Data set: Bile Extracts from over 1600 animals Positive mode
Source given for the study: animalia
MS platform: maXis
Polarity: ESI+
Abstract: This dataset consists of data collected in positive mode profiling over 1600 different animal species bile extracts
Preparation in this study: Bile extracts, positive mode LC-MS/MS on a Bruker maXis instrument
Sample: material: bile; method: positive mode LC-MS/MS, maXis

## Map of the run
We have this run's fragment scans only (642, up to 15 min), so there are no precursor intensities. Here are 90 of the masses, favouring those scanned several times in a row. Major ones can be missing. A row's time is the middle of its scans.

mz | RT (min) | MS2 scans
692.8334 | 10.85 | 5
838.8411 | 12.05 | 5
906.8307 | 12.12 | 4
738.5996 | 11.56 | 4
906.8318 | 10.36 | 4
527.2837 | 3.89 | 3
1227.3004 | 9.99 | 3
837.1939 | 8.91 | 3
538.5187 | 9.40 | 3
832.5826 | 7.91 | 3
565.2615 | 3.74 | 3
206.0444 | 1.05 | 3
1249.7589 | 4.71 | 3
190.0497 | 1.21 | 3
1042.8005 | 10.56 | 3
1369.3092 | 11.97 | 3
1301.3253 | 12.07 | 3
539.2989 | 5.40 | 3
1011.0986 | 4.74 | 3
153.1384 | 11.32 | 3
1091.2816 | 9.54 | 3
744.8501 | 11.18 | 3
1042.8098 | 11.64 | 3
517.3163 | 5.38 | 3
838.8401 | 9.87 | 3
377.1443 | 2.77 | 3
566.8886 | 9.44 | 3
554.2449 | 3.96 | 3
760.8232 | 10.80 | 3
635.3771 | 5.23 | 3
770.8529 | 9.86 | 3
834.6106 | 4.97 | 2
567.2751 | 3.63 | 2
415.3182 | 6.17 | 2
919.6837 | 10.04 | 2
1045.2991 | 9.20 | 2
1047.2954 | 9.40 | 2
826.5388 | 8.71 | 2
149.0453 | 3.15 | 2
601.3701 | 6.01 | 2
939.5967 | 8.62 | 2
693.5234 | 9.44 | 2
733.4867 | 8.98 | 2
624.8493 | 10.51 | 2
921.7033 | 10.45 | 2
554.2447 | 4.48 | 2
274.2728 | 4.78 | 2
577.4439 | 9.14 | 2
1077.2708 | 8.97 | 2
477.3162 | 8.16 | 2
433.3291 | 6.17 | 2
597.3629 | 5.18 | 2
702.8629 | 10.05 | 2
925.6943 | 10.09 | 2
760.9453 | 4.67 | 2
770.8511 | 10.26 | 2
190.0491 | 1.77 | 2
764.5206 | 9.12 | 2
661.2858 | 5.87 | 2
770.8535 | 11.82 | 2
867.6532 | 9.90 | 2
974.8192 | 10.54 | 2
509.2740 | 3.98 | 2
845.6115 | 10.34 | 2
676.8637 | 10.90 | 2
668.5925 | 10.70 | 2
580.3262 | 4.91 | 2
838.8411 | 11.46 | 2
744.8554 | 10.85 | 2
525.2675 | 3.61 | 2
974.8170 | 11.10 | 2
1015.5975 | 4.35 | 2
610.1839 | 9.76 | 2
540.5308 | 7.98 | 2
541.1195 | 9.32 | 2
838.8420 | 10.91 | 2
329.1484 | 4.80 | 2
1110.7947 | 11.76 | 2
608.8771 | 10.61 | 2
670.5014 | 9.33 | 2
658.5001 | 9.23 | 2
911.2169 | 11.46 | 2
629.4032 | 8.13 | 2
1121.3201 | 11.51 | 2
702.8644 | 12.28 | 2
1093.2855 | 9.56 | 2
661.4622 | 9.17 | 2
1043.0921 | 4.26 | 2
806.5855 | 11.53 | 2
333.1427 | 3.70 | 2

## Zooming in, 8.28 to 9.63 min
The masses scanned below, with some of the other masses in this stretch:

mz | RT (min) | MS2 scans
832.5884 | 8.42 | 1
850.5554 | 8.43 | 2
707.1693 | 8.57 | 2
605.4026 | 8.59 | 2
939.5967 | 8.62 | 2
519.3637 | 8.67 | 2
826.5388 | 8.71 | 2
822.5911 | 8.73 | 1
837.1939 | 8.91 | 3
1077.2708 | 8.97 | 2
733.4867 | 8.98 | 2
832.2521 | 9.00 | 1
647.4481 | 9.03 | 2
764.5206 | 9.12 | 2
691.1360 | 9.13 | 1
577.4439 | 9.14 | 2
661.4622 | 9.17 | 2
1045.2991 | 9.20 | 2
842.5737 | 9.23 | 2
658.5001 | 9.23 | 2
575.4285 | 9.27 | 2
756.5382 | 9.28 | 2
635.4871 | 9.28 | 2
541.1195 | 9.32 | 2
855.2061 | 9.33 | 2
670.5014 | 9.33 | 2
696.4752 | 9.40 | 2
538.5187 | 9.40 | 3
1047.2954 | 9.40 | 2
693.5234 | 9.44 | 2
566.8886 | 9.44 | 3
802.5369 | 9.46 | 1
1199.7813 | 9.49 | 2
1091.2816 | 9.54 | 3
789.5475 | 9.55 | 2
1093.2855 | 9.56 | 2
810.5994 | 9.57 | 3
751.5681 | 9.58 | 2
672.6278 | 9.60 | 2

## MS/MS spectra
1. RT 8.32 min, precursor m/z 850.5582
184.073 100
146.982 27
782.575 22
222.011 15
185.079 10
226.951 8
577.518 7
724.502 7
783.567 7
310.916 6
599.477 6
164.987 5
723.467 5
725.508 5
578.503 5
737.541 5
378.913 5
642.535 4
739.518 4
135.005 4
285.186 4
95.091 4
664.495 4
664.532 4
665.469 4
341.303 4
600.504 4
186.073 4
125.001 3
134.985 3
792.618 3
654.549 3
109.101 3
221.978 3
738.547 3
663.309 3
Tentatively the lipid PS 41:6 (C47H80NO10P, [M+H]+). (p = 0.59).
Peak assignments:
- 184.073: C5H15NO4P+
- 577.518: C37H69O4+
- 599.477: C35H68O5P+
- 723.467: C44H68O6P+
- 725.508: C41H74O8P+

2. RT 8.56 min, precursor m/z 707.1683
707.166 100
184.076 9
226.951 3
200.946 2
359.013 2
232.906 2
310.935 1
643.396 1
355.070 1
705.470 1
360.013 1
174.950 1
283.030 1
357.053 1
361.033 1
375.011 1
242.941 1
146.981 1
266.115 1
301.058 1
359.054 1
Reads as siloxane background ion. A better scan would help confirm this. (p = 0.93)

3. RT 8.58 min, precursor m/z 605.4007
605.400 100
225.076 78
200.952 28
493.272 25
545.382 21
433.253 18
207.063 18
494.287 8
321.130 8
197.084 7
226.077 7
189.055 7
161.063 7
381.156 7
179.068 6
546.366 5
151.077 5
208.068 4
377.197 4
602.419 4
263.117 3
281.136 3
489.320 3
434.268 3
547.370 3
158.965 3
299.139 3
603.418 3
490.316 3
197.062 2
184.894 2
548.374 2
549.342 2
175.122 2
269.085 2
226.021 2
Tentative composition C33H58NaO8+. (p = 0.67).
Peak assignments:
- 179.068: C8H12NaO3+
- 189.055: C11H9O3+
- 225.076: C11H13O5+
- 377.197: C19H30NaO6+
- 381.156: C17H26NaO8+
- 433.253: C23H38NaO6+
- 489.320: C27H46NaO6+
- 493.272: C25H42NaO8+
- 545.382: C31H54NaO6+ loss of C2H4O2
- 605.400: precursor

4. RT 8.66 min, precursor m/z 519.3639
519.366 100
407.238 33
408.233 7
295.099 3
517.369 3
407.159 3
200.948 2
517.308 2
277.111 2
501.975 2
C29H52NaO6+; most likely C29H52O6 as [M+Na]+. No structure assigned. A better scan would help confirm this. (p = 0.77).
Peak assignments:
- 407.238: C21H36NaO6+
- 519.366: precursor

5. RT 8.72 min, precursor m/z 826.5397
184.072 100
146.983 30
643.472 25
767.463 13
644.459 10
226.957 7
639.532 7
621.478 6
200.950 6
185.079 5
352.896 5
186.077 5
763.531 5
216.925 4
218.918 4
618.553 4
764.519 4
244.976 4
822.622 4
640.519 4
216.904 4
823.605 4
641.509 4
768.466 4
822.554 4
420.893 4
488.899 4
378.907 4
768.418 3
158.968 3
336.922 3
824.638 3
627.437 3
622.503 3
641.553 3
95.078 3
Likely the lipid PC 40:9;O (C48H78NO9P, [M+H-H2O]+). (p = 0.76).
Peak assignments:
- 146.983: C4H4O4P+
- 184.072: C5H15NO4P+
- 185.079: C9H13O4+
- 767.463: C45H68O8P+ loss of C3H9N

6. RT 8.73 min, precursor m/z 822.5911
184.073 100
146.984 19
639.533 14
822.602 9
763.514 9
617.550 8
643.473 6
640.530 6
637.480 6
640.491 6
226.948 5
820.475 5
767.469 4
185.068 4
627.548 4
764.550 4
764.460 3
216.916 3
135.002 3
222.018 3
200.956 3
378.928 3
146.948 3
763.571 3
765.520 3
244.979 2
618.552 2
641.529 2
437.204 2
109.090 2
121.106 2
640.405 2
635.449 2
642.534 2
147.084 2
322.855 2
Tentative composition C47H85NO8P+.
Peak assignments:
- 146.984: C4H4O4P+
- 184.073: C5H15NO4P+
- 617.550: C40H73O4+
- 637.480: C34H70O8P+
- 643.473: C36H68O7P+
- 822.602: precursor

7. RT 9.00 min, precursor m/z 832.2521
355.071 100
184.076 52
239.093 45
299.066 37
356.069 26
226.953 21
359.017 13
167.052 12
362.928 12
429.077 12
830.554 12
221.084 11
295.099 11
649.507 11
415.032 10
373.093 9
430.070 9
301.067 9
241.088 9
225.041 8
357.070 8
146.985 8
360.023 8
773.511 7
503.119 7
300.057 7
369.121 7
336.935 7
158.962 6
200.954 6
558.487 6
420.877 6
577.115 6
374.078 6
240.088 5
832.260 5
Reads as siloxane background ion. A better scan would help confirm this. (p = 0.88)

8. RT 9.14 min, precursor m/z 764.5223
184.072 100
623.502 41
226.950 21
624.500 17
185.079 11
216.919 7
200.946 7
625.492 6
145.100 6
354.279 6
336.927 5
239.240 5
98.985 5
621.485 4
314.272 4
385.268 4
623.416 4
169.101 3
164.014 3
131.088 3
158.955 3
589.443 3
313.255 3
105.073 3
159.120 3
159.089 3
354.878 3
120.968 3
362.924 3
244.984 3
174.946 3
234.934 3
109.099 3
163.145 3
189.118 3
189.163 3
Ion formula C43H75NO8P+; adduct and structure open. (p = 0.96).
Peak assignments:
- 98.985: H4O4P+
- 145.100: C11H13+
- 184.072: C5H15NO4P+
- 185.079: C9H13O4+
- 623.502: C41H67O4+
- 625.492: C37H70O5P+

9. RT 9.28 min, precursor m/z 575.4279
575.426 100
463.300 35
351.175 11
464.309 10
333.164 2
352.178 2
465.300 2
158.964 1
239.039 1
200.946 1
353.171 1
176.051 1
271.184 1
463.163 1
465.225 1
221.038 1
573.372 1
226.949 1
Tentative composition C33H60NaO6+. A better scan would help confirm this. (p = 0.69).
Ranked candidates for C33H60O6 [M+Na]+:
- tris(2-ethylhexyl) cyclohexane-1,2,4-tricarboxylate, CCCCC(CC)COC(=O)C1CCC(C(=O)OCC(CC)CCCC)C(C(=O)OCC(CC)CCCC)C1: 9%
- tris(2-ethylhexyl) cyclohexane-1,3,5-tricarboxylate, CCCCC(CC)COC(=O)C1CC(C(=O)OCC(CC)CCCC)CC(C(=O)OCC(CC)CCCC)C1: 4%
- tris(6-methylheptyl) cyclohexane-1,2,4-tricarboxylate, CC(C)CCCCCOC(=O)C1CCC(C(=O)OCCCCCC(C)C)C(C(=O)OCCCCCC(C)C)C1: 4%
- tris(6-methylheptyl) cyclohexane-1,3,5-tricarboxylate, CC(C)CCCCCOC(=O)C1CC(C(=O)OCCCCCC(C)C)CC(C(=O)OCCCCCC(C)C)C1: 3%
- tris(2-ethylhexyl) cyclohexane-1,2,3-tricarboxylate, CCCCC(CC)COC(=O)C1CCCC(C(=O)OCC(CC)CCCC)C1C(=O)OCC(CC)CCCC: 3%
- other: 77%
Peak assignments:
- 333.164: C17H26NaO5+
- 351.175: C17H28NaO6+
- 463.300: C25H44NaO6+
- 575.426: precursor

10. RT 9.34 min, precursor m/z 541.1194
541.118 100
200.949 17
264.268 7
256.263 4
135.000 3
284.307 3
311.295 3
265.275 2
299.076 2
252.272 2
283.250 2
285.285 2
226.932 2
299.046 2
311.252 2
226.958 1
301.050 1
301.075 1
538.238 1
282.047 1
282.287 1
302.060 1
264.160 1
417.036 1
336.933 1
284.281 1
Reads as siloxane background ion. A better scan would help confirm this. (p = 0.93)

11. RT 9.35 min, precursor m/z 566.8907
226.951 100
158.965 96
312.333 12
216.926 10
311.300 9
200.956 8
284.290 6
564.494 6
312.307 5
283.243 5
Reads as salt cluster ion. (p = 0.80)

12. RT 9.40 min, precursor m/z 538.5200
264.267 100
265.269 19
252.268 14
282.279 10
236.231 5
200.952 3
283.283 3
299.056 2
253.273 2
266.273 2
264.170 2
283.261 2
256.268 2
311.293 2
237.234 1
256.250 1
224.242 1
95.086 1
ceramide; Cer 18:1;O2/16:0; C34H67NO3; [M+H]+.
Peak assignments:
- 252.268: C17H34N+
- 264.267: C18H34N+
- 282.279: C18H36NO+

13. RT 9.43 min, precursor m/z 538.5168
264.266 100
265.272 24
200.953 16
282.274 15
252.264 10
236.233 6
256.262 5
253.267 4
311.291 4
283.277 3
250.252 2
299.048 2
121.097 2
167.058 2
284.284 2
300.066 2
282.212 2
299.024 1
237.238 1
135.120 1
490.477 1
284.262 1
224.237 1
Tentatively the lipid Cer 34:1;O2 (C34H67NO3, [M+H]+). A better scan would help confirm this. (p = 0.54).
Peak assignments:
- 256.262: C16H34NO+
- 264.266: C18H34N+
- 311.291: C20H39O2+

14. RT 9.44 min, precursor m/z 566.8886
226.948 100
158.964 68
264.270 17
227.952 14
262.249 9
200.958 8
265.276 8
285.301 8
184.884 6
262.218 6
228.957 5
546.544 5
Reads as salt cluster ion. A better scan would help confirm this. (p = 0.69)

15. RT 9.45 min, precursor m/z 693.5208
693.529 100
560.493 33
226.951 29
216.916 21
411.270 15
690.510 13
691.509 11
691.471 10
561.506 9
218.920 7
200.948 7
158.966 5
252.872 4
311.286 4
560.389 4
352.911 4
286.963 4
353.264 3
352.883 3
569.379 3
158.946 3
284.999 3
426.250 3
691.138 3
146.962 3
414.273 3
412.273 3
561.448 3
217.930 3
Reads as inorganic or metal-containing ion. A better scan would help confirm this. (p = 0.74)

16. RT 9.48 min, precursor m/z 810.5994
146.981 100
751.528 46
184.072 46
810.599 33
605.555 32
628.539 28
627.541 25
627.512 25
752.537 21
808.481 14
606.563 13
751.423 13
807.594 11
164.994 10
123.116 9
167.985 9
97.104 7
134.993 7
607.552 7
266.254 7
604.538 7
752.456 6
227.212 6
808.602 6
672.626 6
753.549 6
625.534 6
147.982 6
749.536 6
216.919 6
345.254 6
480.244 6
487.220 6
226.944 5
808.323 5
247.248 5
Tentative composition C46H85NO8P+. (p = 0.84).
Peak assignments:
- 123.116: C9H15+
- 164.994: C4H6O5P+
- 184.072: C5H15NO4P+
- 604.538: C35H75NO4P+
- 605.555: C39H73O4+
- 751.528: C43H76O8P+ loss of C3H9N
- 753.549: C43H78O8P+ loss of C3H7N
- 810.599: precursor

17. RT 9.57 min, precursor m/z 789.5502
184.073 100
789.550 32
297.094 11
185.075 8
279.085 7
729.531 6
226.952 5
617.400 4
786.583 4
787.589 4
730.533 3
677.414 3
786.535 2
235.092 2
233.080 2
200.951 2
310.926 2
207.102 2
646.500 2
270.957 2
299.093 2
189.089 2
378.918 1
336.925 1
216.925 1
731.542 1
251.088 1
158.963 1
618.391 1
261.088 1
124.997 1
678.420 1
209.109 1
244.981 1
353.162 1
Tentatively the lipid SM 40:8;O3 (C45H77N2O7P, [M+H]+). (p = 0.53).
Peak assignments:
- 184.073: C5H15NO4P+
- 729.531: C43H74N2O5P+ loss of C2H4O2
- 789.550: precursor

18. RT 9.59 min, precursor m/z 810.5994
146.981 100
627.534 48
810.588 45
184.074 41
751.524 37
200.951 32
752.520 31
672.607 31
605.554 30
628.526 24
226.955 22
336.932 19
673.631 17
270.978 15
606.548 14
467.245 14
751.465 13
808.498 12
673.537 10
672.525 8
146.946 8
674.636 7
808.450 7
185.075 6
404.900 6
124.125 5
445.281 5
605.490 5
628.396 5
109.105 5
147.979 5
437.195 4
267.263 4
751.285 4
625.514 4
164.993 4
Tentative composition C46H85NO8P+.

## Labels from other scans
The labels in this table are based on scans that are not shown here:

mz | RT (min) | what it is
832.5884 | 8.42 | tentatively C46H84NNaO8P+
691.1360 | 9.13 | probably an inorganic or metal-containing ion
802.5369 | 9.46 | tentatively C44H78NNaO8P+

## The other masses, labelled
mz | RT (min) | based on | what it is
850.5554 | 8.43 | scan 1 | tentatively PS 41:6, C47H80NO10P [M+H]+
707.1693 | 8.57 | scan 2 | probably a siloxane background ion
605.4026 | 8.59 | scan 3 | tentatively C33H58NaO8+
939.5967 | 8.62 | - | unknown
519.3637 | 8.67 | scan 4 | probably C29H52O6 [M+Na]+
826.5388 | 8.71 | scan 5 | likely PC 40:9;O, C48H78NO9P [M+H-H2O]+
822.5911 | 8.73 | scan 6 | tentatively C47H85NO8P+
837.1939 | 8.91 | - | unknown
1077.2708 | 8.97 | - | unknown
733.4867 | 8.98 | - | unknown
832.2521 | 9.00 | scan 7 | probably a siloxane background ion
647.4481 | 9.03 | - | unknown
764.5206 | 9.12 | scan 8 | C43H75NO8P+
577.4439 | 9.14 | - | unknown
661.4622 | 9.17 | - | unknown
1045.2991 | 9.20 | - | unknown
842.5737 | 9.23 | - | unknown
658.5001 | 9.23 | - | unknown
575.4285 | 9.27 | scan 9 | tentatively C33H60NaO6+
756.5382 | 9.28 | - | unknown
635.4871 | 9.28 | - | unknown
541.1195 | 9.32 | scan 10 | probably a siloxane background ion
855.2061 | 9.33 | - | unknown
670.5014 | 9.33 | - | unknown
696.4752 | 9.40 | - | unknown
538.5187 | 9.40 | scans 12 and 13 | Cer 18:1;O2/16:0, C34H67NO3 [M+H]+
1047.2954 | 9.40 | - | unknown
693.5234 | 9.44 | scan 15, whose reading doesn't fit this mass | unknown
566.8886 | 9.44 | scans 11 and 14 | probably a salt cluster ion
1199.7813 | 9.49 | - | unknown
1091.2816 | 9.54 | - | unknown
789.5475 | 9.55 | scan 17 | tentatively SM 40:8;O3, C45H77N2O7P [M+H]+
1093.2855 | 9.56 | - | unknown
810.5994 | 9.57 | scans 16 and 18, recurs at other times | tentatively C46H85NO8P+ (perhaps background, or a peak's tail)
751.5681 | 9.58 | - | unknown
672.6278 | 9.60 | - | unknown